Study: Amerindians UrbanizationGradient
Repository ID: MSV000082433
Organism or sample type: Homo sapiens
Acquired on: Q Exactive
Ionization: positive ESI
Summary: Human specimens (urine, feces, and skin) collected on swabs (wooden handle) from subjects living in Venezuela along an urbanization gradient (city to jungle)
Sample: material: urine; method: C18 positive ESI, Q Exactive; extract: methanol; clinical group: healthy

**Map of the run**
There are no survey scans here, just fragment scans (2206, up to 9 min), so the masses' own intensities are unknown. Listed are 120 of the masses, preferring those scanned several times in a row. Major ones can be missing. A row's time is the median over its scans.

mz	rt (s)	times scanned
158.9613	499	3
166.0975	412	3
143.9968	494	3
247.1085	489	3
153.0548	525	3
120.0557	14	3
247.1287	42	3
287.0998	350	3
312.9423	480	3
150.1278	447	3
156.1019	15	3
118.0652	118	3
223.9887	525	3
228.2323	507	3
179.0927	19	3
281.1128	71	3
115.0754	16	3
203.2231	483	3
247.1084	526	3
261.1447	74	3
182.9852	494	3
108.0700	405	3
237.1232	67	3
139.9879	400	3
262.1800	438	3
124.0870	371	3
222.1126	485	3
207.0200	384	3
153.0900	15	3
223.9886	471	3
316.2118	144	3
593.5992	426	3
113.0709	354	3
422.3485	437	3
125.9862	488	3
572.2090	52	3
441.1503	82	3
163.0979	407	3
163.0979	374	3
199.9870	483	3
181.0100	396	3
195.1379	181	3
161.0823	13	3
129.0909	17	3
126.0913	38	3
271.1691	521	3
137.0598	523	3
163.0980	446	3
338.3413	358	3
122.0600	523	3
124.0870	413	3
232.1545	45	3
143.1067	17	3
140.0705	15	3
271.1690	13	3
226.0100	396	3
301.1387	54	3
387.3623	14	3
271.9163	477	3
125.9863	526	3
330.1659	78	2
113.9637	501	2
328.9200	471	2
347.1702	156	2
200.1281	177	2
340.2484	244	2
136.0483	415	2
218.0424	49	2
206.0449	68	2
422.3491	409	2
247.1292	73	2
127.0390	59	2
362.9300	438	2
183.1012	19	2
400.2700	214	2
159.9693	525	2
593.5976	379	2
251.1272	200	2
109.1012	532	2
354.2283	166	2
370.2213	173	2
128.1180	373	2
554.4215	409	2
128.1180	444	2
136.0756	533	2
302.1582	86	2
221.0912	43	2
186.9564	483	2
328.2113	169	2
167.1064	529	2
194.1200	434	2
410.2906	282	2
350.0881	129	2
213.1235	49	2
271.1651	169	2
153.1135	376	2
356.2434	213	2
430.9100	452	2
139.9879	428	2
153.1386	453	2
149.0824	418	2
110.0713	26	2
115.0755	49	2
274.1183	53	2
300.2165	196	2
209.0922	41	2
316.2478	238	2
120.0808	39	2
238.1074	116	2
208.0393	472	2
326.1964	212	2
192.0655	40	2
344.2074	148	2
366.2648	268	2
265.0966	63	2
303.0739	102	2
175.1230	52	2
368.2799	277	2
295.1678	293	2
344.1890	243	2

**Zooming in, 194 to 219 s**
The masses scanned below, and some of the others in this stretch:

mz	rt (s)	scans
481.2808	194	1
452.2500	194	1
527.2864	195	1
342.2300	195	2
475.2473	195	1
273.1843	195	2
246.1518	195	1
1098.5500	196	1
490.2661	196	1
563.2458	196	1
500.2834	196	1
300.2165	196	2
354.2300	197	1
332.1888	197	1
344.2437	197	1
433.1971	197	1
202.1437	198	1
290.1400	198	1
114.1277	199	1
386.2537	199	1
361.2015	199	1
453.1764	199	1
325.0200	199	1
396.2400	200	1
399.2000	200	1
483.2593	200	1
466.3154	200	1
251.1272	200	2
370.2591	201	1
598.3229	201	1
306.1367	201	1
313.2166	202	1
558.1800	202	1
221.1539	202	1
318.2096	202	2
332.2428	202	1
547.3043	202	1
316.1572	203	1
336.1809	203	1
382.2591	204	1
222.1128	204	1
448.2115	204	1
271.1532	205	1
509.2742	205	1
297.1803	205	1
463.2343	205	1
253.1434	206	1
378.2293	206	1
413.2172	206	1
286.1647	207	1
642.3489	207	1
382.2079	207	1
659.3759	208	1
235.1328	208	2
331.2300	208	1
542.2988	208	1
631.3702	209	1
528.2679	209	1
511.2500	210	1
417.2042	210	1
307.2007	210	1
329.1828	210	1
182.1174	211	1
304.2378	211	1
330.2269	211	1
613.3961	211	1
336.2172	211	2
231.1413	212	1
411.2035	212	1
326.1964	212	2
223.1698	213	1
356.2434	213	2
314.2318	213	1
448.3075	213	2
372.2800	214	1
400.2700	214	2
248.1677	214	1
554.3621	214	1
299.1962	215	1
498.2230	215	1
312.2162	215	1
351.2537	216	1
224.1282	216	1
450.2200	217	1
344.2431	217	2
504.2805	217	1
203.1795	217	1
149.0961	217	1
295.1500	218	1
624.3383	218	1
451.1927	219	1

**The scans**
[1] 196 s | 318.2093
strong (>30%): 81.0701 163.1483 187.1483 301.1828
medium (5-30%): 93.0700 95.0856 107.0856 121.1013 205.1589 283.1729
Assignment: Composition C16H32NO3S+; not identified further. Estimated probability 0.91.
Peaks: 81.0701 C6H9+; 93.0700 C7H9+; 95.0856 C7H11+; 107.0856 C8H11+; 121.1013 C9H13+; 163.1483 C12H19+; 187.1483 C14H19+; 205.1589 C14H21O+; 283.1729 C16H27O2S+ loss of H2O + NH3; 301.1828 C16H29O3S+ loss of NH3

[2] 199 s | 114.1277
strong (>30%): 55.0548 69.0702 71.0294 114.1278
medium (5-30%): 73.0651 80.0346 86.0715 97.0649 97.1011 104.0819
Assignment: Composition C7H16N+; not identified further. Possibly formed in the source. Estimated probability 1.00.
Peaks: 55.0548 C4H7+ loss of C3H9N; 69.0702 C5H9+ loss of C2H7N; 97.1011 C7H13+ loss of NH3; 114.1278 C7H16N+ precursor

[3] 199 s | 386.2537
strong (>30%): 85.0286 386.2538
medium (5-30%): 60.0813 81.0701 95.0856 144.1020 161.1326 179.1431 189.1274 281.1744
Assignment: CAR 13:2;O2, C20H35NO6, [M+H]+; acylcarnitine by its class-specific fragments. The places of the oxygens and of any double bond are not determined.
Peaks: 60.0813 C3H10N+; 81.0701 C6H9+; 85.0286 C4H5O2+; 95.0856 C7H11+; 144.1020 C7H14NO2+; 161.1326 C12H17+; 179.1431 C12H19O+; 189.1274 C13H17O+; 281.1744 C16H25O4+; 386.2538 C20H36NO6+ precursor

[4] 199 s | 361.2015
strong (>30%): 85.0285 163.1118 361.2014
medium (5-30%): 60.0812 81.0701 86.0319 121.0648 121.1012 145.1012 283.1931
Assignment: C21H29O5+; most likely C21H28O5 as [M+H]+. No structure assigned. Estimated probability 0.97.
Structure candidates for C21H28O5 [M+H]+, most likely first: Cortisone, CC12CCC(=O)C=C1CCC1C2C(=O)CC2(C)C1CCC2(O)C(=O)CO: 0.33; CC12CCC(=O)C=C1CCC1C2C(=O)CC2(C)C(C(=O)CO)CCC12O: 0.05; CC(=O)C1CCC2C3CCC4=CC(=O)C(O)(O)CC4(C)C3C(=O)CC12C: 0.05; not listed: 0.57
Peaks: 81.0701 C6H9+; 85.0285 C4H5O2+; 121.0648 C8H9O+; 121.1012 C9H13+; 145.1012 C11H13+; 163.1118 C11H15O+; 361.2014 C21H29O5+ precursor

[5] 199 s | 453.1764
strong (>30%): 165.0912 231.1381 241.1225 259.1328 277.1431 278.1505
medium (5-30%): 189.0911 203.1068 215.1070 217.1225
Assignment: C22H29O10+; most likely C22H28O10 as [M+H]+. No structure assigned. Estimated probability 0.86.
Peaks: 165.0912 C10H13O2+; 189.0911 C12H13O2+; 203.1068 C13H15O2+; 215.1070 C14H15O2+; 217.1225 C14H17O2+; 231.1381 C15H19O2+; 241.1225 C16H17O2+; 259.1328 C16H19O3+; 277.1431 C16H21O4+; 278.1505 C16H22O4+•

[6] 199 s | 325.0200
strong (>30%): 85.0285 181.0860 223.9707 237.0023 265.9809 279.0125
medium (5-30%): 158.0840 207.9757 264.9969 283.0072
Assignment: Formula C14H7ClF2N2O3 ([M+H]+), rings plus double bonds: 11. No structure assigned.
Peaks: 85.0285 C4H5O2+; 237.0023 C11H4ClF2N2+ loss of C3H4O3; 264.9969 C12H4ClF2N2O+ loss of C2H4O2; 279.0125 C13H6ClF2N2O+ loss of CH2O2; 283.0072 C12H6ClF2N2O2+ loss of C2H2O

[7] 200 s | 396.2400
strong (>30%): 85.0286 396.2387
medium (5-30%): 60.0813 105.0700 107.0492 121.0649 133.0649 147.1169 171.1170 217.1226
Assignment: Fragments are those of a acylcarnitine. Mass fits CAR 14:4;O2, C21H33NO6, as [M+H]+.
Peaks: 60.0813 C3H10N+; 85.0286 C4H5O2+; 105.0700 C8H9+; 107.0492 C7H7O+; 121.0649 C8H9O+; 133.0649 C9H9O+; 147.1169 C11H15+; 171.1170 C13H15+; 217.1226 C14H17O2+; 396.2387 C21H34NO6+ precursor

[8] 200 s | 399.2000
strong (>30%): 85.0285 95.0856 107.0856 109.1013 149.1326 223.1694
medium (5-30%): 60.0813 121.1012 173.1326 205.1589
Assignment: Ion formula probably C20H31O8+. Estimated probability 0.63.
Peaks: 85.0285 C4H5O2+; 95.0856 C7H11+; 107.0856 C8H11+; 109.1013 C8H13+; 121.1012 C9H13+; 149.1326 C11H17+; 173.1326 C13H17+; 205.1589 C14H21O+; 223.1694 C14H23O2+

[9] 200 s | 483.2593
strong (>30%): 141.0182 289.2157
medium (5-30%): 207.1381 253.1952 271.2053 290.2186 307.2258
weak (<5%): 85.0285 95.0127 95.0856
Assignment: Ion formula probably C25H39O9+. Estimated probability 0.57.
Structure candidates for C25H38O9 [M+H]+, most likely first: 11-beta-hydroxyandrosterone-3-glucuronide, CC12CC(O)C3C(CCC4CC(OC5OC(C(=O)O)C(O)C(O)C5O)CCC43C)C1CCC2=O: 0.40; not listed: 0.60
Peaks: 141.0182 C6H5O4+; 207.1381 C13H19O2+; 253.1952 C19H25+; 271.2053 C19H27O+; 289.2157 C19H29O2+; 307.2258 C19H31O3+

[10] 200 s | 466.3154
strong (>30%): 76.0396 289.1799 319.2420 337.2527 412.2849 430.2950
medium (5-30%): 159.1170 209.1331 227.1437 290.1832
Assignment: [M+H]+ of C26H43NO6. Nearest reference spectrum glycocholic acid, OC(=O)CNC(=O)CCC(C)C1CCC2C3C(O)CC4CC(O)CCC4(C)C3CC(O)C12C; the fit is partial, so an isomer is as likely. Compound class: Steroids and steroid derivatives.
Peaks: 76.0396 C2H6NO2+; 159.1170 C12H15+; 209.1331 C16H17+; 227.1437 C16H19O+; 319.2420 C24H31+; 337.2527 C24H33O+; 412.2849 C26H38NO3+ loss of 3 H2O; 430.2950 C26H40NO4+ loss of 2 H2O

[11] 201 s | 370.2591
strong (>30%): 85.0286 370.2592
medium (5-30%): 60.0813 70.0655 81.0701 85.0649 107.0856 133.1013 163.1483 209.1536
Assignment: Level 3: CAR 13:2;O | C20H35NO5 | [M+H]+.
Peaks: 60.0813 C3H10N+; 70.0655 C4H8N+; 81.0701 C6H9+; 85.0286 C4H5O2+; 85.0649 C5H9O+; 107.0856 C8H11+; 133.1013 C10H13+; 163.1483 C12H19+; 209.1536 C13H21O2+; 370.2592 C20H36NO5+ precursor

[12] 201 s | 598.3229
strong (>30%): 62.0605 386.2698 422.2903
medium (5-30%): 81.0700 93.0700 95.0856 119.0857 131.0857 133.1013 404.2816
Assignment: Precursor loses C6H8O6 to 422.2903. Ranked ion formulas (unconfirmed): C30H48NO11+, score 0.69. If C30H48NO11+: assigned product ions: 422.2903 C24H40NO5+, 404.2816 C24H38NO4+, 386.2698 C24H36NO3+, 133.1013 C10H13+, 131.0857 C10H11+, 119.0857 C9H11+, 95.0856 C7H11+, 93.0700 C7H9+, 81.0700 C6H9+.

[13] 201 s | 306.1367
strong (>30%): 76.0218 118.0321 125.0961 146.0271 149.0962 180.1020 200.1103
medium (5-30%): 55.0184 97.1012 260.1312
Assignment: C13H24NO5S+; most likely C13H23NO5S as [M+H]+. No structure assigned. Estimated probability 0.97. Likely class: Carboxylic acids and derivatives.
Peaks: 55.0184 C3H3O+; 76.0218 C2H6NS+; 97.1012 C7H13+; 118.0321 C4H8NOS+; 125.0961 C8H13O+; 146.0271 C5H8NO2S+; 149.0962 C10H13O+; 180.1020 C10H14NO2+; 200.1103 C10H18NOS+; 260.1312 C12H22NO3S+ loss of CH2O2

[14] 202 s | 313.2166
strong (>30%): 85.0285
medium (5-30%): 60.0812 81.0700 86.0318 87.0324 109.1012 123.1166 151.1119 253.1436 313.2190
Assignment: Ion formula probably C21H29O2+. Another ion of the same compound would help confirm this. Estimated probability 0.57.
Peaks: 81.0700 C6H9+; 85.0285 C4H5O2+; 109.1012 C8H13+; 123.1166 C9H15+; 151.1119 C10H15O+; 313.2190 C21H29O2+ precursor

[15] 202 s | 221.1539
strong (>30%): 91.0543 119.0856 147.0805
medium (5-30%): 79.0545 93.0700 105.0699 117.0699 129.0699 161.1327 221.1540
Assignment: Composition C14H21O2+; not identified further. Estimated probability 1.00.
Peaks: 79.0545 C6H7+; 91.0543 C7H7+; 93.0700 C7H9+; 105.0699 C8H9+; 117.0699 C9H9+; 119.0856 C9H11+; 147.0805 C10H11O+ loss of C4H10O; 161.1327 C12H17+ loss of C2H4O2; 221.1540 C14H21O2+ precursor

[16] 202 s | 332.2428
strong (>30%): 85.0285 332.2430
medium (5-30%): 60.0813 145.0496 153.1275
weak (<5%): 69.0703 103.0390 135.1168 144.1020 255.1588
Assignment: Lipid: CAR 10:0;O (C17H33NO5, [M+H]+). The places of the oxygens and of any double bond are not determined.
Peaks: 60.0813 C3H10N+; 85.0285 C4H5O2+; 103.0390 C4H7O3+; 135.1168 C10H15+; 145.0496 C6H9O4+; 153.1275 C10H17O+; 255.1588 C14H23O4+; 332.2430 C17H34NO5+ precursor

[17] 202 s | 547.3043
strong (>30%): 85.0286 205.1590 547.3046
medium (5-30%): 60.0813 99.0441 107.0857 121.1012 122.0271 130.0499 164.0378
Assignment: Low-mass fragments fit 130.0499 C5H8NO3+, 121.1012 C9H13+, 107.0857 C8H11+, 99.0441 C5H7O2+, 85.0286 C4H5O2+, 60.0813 C3H10N+. Ranked ion formulas (unconfirmed): C26H47N2O8S+, score 0.31.

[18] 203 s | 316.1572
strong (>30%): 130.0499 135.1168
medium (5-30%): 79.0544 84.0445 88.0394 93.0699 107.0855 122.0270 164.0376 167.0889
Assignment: Ion formula probably C15H26NO4S+. This scan alone may not settle the call. Estimated probability 0.80.
Peaks: 79.0544 C6H7+; 84.0445 C4H6NO+; 88.0394 C3H6NO2+; 93.0699 C7H9+; 107.0855 C8H11+; 122.0270 C3H8NO2S+; 130.0499 C5H8NO3+; 135.1168 C10H15+; 164.0376 C5H10NO3S+; 167.0889 C10H15S+

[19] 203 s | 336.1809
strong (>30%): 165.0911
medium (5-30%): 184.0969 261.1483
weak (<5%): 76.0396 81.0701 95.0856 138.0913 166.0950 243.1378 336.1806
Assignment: C18H26NO5+; most likely C18H25NO5 as [M+H]+. No structure assigned. Estimated probability 0.99. Likely class: Carboxylic acids and derivatives.
Structure candidates for C18H25NO5 [M+H]+, most likely first: alpha-CEHC glycine, Cc1c(C)c2c(c(C)c1O)CCC(C)(CCC(=O)NCC(=O)O)O2: 0.47; not listed: 0.53
Peaks: 81.0701 C6H9+; 165.0911 C10H13O2+; 184.0969 C9H14NO3+; 261.1483 C16H21O3+ loss of C2H5NO2; 336.1806 C18H26NO5+ precursor

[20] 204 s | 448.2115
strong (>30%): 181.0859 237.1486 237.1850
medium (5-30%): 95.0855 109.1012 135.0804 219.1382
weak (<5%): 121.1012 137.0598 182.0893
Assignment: Ranked ion formulas (unconfirmed): C27H30NO5+, score 0.73; C19H34N3O7S+, score 0.26. If C27H30NO5+: fragment formulas: 237.1486 C14H21O3+, 219.1382 C14H19O2+, 181.0859 C10H13O3+, 137.0598 C8H9O2+, 135.0804 C9H11O+, 121.1012 C9H13+, 109.1012 C8H13+, 95.0855 C7H11+.

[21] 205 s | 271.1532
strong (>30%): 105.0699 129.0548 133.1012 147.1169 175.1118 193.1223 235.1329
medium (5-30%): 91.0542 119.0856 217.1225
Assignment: C14H23O5+; most likely C14H22O5 as [M+H]+. No structure assigned. Estimated probability 0.76.
Peaks: 91.0542 C7H7+; 105.0699 C8H9+; 119.0856 C9H11+; 129.0548 C6H9O3+; 133.1012 C10H13+; 147.1169 C11H15+; 175.1118 C12H15O+; 193.1223 C12H17O2+ loss of C2H6O3; 217.1225 C14H17O2+ loss of 3 H2O; 235.1329 C14H19O3+ loss of 2 H2O

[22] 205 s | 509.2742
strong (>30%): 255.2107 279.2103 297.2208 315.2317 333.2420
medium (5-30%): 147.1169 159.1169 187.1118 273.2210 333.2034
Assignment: Ion formula probably C27H41O9+. Estimated probability 0.56.
Peaks: 147.1169 C11H15+; 159.1169 C12H15+; 187.1118 C13H15O+; 255.2107 C19H27+; 273.2210 C19H29O+; 279.2103 C21H27+; 297.2208 C21H29O+; 315.2317 C21H31O2+; 333.2420 C21H33O3+

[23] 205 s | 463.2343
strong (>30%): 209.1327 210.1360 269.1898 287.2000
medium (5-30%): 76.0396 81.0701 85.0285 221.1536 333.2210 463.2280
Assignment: C25H35O8+; most likely C25H34O8 as [M+H]+. No structure assigned. Estimated probability 0.75.
Structure candidates for C25H34O8 [M+H]+, most likely first: 6-dehydrotestosterone 17-glucosiduronic acid, CC12CCC(=O)C=C1C=CC1C2CCC2(C)C(OC3OC(C(=O)O)C(O)C(O)C3O)CCC12: 0.07; CC12CCC3C(CC=C4C=C(OC5OC(C(=O)O)C(O)C(O)C5O)CCC43C)C1CCC2=O: 0.05; not listed: 0.88
Peaks: 81.0701 C6H9+; 85.0285 C4H5O2+; 209.1327 C16H17+; 221.1536 C14H21O2+; 269.1898 C19H25O+; 287.2000 C19H27O2+; 333.2210 C24H29O+; 463.2280 C25H35O8+ precursor

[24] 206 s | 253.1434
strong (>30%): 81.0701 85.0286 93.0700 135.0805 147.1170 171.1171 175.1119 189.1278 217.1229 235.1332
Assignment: Elutes with scan 21, and together they fit one molecule, C14H22O5, as [M+H]+ there and [M+H-H2O]+ here. Without that clue: Precursor loses H2O to 235.1332, 2 H2O to 217.1229, CH2O2 + H2O to 189.1278. Low-mass fragments fit 147.1170 C11H15+, 93.0700 C7H9+, 85.0286 C4H5O2+, 81.0701 C6H9+.

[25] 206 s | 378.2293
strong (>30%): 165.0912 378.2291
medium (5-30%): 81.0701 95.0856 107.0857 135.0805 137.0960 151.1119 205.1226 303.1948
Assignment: Composition C21H32NO5+; not identified further. Estimated probability 0.97. Likely class: Carboxylic acids and derivatives.
Peaks: 81.0701 C6H9+; 95.0856 C7H11+; 107.0857 C8H11+; 135.0805 C9H11O+; 137.0960 C9H13O+; 151.1119 C10H15O+; 165.0912 C10H13O2+; 205.1226 C13H17O2+; 303.1948 C19H27O3+ loss of C2H5NO2; 378.2291 C21H32NO5+ precursor

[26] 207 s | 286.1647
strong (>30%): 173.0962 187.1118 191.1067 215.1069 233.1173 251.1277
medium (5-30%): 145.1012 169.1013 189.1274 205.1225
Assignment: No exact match. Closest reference: a known compound, C=C1C(=O)OC2C1CCC(C)C1(CCC(=O)O1)C2(C)O ([M+NH4]+ 298.1649), shifted by -12.0000 (-C). (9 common, 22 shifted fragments) Ion C14H24NO5+, neutral C14H20O5. The link is tentative.
Peaks: 145.1012 C11H13+; 169.1013 C13H13+; 173.0962 C12H13O+; 187.1118 C13H15O+; 189.1274 C13H17O+; 191.1067 C12H15O2+; 205.1225 C13H17O2+; 215.1069 C14H15O2+; 233.1173 C14H17O3+ loss of 2 H2O + NH3; 251.1277 C14H19O4+ loss of H2O + NH3

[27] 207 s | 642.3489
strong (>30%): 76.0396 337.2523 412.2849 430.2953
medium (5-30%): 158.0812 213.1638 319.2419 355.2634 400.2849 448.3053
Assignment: Tentatively CC(CCC(=O)NCC(=O)O)C1CCC2C3C(O)CC4CC(OC5OC(C(=O)O)C(O)C(O)C5O)CCC4(C)C3CC(O)C12C or a related isomer (C32H51NO12, [M+H]+). Estimated probability 0.52. Likely class: Steroids and steroid derivatives.
Structure candidates for C32H51NO12 [M+H]+, most likely first: CC(CCC(=O)NCC(=O)O)C1CCC2C3C(O)CC4CC(OC5OC(C(=O)O)C(O)C(O)C5O)CCC4(C)C3CC(O)C12C: 0.09; CC(CCC(=O)NCC(=O)O)C1CCC2C3CCC4CC(OC5OC(C(=O)O)C(O)C(O)C5O)CC(O)C4(C)C3CC(O)C12C: 0.04; CC(CCC(=O)NCC(=O)O)C1CCC2C3C(O)CC4CC(O)CCC4(C)C3CC(OC3OC(C(=O)O)C(O)C(O)C3O)C12C (in silico): 0.03; not listed: 0.84
Peaks: 76.0396 C2H6NO2+; 158.0812 C7H12NO3+; 213.1638 C16H21+; 319.2419 C24H31+; 337.2523 C24H33O+; 355.2634 C24H35O2+; 400.2849 C25H38NO3+; 412.2849 C26H38NO3+; 430.2953 C26H40NO4+; 448.3053 C26H42NO5+

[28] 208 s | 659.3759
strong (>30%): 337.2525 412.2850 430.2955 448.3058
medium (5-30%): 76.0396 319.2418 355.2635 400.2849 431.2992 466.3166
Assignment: Appears at about the same time as scan 27, and the two masses fit one molecule, C32H51NO12, as [M+H]+ there and [M+NH4]+ here. That would make the ion C32H55N2O12+.
Structure candidates for C32H51NO12 [M+NH4]+, most likely first: CC(CCC(=O)NCC(=O)O)C1CCC2C3CCC4CC(OC5OC(C(=O)O)C(O)C(O)C5O)CC(O)C4(C)C3CC(O)C12C: 0.05; CC(CCC(=O)NCC(=O)O)C1CCC2C3C(O)CC4CC(OC5OC(C(=O)O)C(O)C(O)C5O)CCC4(C)C3CC(O)C12C: 0.04; CC(CCC(=O)NCC(=O)O)C1CCC2C3C(OC4OC(C(=O)O)C(O)C(O)C4O)C(O)C4CC(O)CCC4(C)C3CCC12C (in silico): 0.03; not listed: 0.88
Peaks: 76.0396 C2H6NO2+; 319.2418 C24H31+; 337.2525 C24H33O+; 355.2635 C24H35O2+; 400.2849 C25H38NO3+; 430.2955 C26H40NO4+; 448.3058 C26H42NO5+; 466.3166 C26H44NO6+

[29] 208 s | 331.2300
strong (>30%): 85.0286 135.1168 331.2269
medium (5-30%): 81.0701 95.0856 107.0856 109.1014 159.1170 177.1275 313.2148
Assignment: A weak lead: CAR 10:1;O, C17H31NO5, [M+H]+. What was isolated is the M+1 isotope of that ion. Estimated probability 0.57.

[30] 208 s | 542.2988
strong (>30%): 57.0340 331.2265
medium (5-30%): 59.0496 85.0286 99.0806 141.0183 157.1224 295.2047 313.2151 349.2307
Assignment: C27H44NO10+; most likely C27H40O10 as [M+NH4]+. No structure assigned. Estimated probability 0.89.
Structure candidates for C27H40O10 [M+NH4]+, most likely first: CC12CC(=O)C3C(CCC4CC(O)CCC43C)C1CCC2C(=O)COC1OC(C(=O)O)C(O)C(O)C1O: 0.07; CC12CC(=O)C3C(CCC4CC(OC5OC(C(=O)O)C(O)C(O)C5O)CCC43C)C1CCC2C(=O)CO: 0.06; not listed: 0.87
Peaks: 57.0340 C3H5O+; 59.0496 C3H7O+; 85.0286 C4H5O2+; 99.0806 C6H11O+; 141.0183 C6H5O4+; 157.1224 C9H17O2+; 295.2047 C21H27O+; 313.2151 C21H29O2+; 331.2265 C21H31O3+

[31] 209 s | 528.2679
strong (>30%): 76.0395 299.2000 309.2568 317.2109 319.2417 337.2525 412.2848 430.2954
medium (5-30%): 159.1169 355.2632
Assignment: Low-mass fragments fit 159.1169 C12H15+, 76.0395 C2H6NO2+.

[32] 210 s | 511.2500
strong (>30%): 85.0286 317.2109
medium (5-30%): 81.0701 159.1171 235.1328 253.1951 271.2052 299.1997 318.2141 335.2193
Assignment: C26H39O10+; most likely C26H38O10 as [M+H]+. No structure assigned. Estimated probability 0.84.
Peaks: 81.0701 C6H9+; 85.0286 C4H5O2+; 159.1171 C12H15+; 235.1328 C14H19O3+; 253.1951 C19H25+; 271.2052 C19H27O+; 299.1997 C20H27O2+; 317.2109 C20H29O3+

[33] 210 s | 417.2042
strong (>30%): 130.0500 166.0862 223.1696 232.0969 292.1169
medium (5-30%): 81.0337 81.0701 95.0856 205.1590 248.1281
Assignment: C22H29N2O6+; most likely C22H28N2O6 as [M+H]+. No structure assigned. This scan alone may not settle the call. Estimated probability 0.77.
Peaks: 81.0337 C5H5O+; 81.0701 C6H9+; 95.0856 C7H11+; 130.0500 C5H8NO3+; 166.0862 C9H12NO2+; 205.1590 C14H21O+; 223.1696 C14H23O2+; 232.0969 C13H14NO3+; 248.1281 C14H18NO3+; 292.1169 C15H18NO5+

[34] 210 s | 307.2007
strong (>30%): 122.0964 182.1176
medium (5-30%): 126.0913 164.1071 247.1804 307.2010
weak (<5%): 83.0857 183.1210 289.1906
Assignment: Ion formula probably C17H27N2O3+. Estimated probability 0.51.
Peaks: 83.0857 C6H11+; 122.0964 C8H12N+; 126.0913 C7H12NO+; 164.1071 C10H14NO+; 182.1176 C10H16NO2+; 247.1804 C15H23N2O+ loss of C2H4O2; 307.2010 C17H27N2O3+ precursor

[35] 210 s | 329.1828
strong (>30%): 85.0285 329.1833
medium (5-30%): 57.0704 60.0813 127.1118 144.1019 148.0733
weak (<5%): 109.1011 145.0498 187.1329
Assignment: Low-mass fragments fit 109.1011 C8H13+, 85.0285 C4H5O2+, 60.0813 C3H10N+, 57.0704 C4H9+.

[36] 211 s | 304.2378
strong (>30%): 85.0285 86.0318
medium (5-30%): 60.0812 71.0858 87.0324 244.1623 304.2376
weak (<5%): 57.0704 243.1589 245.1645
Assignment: Low-mass fragments fit 85.0285 C4H5O2+, 71.0858 C5H11+, 60.0812 C3H10N+.

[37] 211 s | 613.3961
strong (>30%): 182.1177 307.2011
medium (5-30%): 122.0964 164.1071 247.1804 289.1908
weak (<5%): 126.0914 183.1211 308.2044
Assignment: Possibly a dimer of the ion at 307.2011. Low-mass fragments fit 164.1071 C10H14NO+, 122.0964 C8H12N+. Ranked ion formulas (unconfirmed): C34H53N4O6+, score 0.09.

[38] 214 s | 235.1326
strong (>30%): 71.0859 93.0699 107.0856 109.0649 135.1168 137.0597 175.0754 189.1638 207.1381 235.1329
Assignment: Appears at about the same time as scan 21, and the two masses fit one molecule, C14H22O5, as [M+H]+ there and [M+H-2H2O]+ here. So this ion is probably C14H19O3+.
Peaks: 71.0859 C5H11+; 93.0699 C7H9+; 107.0856 C8H11+; 109.0649 C7H9O+; 135.1168 C10H15+; 137.0597 C8H9O2+ loss of C6H10O; 175.0754 C11H11O2+ loss of C3H8O; 207.1381 C13H19O2+ loss of CO; 235.1329 C14H19O3+ precursor

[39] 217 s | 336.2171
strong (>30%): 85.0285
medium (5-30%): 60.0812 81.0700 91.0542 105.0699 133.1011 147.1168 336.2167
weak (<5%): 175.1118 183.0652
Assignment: Composition C19H30NO4+; not identified further. Estimated probability 1.00. Likely class: Fatty Acyls.
Peaks: 60.0812 C3H10N+; 81.0700 C6H9+; 85.0285 C4H5O2+; 91.0542 C7H7+; 105.0699 C8H9+; 133.1011 C10H13+; 147.1168 C11H15+; 175.1118 C12H15O+; 183.0652 C9H11O4+; 336.2167 C19H30NO4+ precursor

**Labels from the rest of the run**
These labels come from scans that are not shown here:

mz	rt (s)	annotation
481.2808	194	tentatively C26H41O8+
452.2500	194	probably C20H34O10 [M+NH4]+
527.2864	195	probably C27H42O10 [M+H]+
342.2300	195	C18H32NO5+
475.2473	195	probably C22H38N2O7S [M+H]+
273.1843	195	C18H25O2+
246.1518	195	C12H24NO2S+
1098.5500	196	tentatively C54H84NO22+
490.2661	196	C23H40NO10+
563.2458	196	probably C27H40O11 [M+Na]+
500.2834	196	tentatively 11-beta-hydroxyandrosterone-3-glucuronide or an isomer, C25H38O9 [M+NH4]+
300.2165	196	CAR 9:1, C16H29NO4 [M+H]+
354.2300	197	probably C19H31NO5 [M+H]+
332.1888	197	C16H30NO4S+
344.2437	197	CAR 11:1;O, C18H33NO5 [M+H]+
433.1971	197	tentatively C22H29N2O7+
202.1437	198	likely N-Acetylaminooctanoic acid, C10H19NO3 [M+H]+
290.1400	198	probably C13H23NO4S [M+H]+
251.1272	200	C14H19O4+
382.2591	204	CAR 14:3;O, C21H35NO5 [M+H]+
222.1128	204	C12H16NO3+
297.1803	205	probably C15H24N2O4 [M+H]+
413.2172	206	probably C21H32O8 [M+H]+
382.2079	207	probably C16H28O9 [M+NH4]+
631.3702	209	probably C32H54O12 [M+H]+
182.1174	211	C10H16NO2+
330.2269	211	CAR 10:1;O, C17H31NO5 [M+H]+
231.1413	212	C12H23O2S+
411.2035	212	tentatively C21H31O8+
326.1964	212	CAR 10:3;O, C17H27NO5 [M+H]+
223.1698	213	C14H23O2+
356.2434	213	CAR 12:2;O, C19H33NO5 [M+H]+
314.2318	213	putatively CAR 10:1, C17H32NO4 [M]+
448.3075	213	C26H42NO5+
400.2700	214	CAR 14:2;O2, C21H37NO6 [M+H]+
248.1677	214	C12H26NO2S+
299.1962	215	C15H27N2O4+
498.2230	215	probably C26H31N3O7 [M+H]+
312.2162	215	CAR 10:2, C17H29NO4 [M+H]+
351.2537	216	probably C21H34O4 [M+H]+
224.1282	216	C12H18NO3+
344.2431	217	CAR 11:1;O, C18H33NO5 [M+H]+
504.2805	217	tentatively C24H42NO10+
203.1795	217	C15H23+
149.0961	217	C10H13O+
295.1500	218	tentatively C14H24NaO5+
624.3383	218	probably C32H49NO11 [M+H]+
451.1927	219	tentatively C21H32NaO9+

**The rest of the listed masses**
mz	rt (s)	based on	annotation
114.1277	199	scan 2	C7H16N+
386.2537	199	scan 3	CAR 13:2;O2, C20H35NO6 [M+H]+
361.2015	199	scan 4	probably C21H28O5 [M+H]+
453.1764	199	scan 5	probably C22H28O10 [M+H]+
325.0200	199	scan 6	probably C14H7ClF2N2O3 [M+H]+
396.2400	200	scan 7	CAR 14:4;O2, C21H33NO6 [M+H]+
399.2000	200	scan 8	tentatively C20H31O8+
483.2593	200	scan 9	tentatively C25H39O9+
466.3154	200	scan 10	tentatively glycocholic acid or an isomer, C26H43NO6 [M+H]+
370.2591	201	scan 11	CAR 13:2;O, C20H35NO5 [M+H]+
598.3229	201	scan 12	unlabelled
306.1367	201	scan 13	probably C13H23NO5S [M+H]+
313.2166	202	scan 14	tentatively C21H29O2+
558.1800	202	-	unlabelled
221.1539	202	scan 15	C14H21O2+
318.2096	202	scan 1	C16H32NO3S+
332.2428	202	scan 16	CAR 10:0;O, C17H33NO5 [M+H]+
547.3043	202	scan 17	unlabelled
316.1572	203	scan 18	tentatively C15H26NO4S+
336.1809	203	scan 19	probably C18H25NO5 [M+H]+
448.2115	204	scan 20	unlabelled
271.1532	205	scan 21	probably C14H22O5 [M+H]+
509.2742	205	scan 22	tentatively C27H41O9+
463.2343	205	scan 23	probably C25H34O8 [M+H]+
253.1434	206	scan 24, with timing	probably [M+H-H2O]+ of the molecule that gives 271.1532 (C14H22O5)
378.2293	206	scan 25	C21H32NO5+
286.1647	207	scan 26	probably C14H20O5 [M+NH4]+
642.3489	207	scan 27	tentatively CC(CCC(=O)NCC(=O)O)C1CCC2C3C(O)CC4CC(OC5OC(C(=O)O)C(O)C(O)C5O)CCC4(C)C3CC(O)C12C or an isomer, C32H51NO12 [M+H]+
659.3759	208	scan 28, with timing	probably [M+NH4]+ of the molecule that gives 642.3489 (C32H51NO12)
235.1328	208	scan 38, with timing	probably [M+H-2H2O]+ of the molecule that gives 271.1532 (C14H22O5)
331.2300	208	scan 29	perhaps an isotope peak of C17H32NO5+
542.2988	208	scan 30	probably C27H40O10 [M+NH4]+
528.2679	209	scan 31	unlabelled
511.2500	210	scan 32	probably C26H38O10 [M+H]+
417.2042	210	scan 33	probably C22H28N2O6 [M+H]+
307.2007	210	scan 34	tentatively C17H27N2O3+
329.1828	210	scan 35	unlabelled
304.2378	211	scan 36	unlabelled
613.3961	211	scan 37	unlabelled
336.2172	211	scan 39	C19H30NO4+
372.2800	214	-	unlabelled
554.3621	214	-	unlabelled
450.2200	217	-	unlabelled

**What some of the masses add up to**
- At 205 s, 3 masses probably come from one molecule, C14H22O5: 271.1532 [M+H]+, 253.1434 [M+H-H2O]+ and 235.1328 [M+H-2H2O]+.
- At 207 s, 2 masses probably come from one molecule, tentatively CC(CCC(=O)NCC(=O)O)C1CCC2C3C(O)CC4CC(OC5OC(C(=O)O)C(O)C(O)C5O)CCC4(C)C3CC(O)C12C or an isomer (C32H51NO12): 642.3489 [M+H]+ and 659.3759 [M+NH4]+.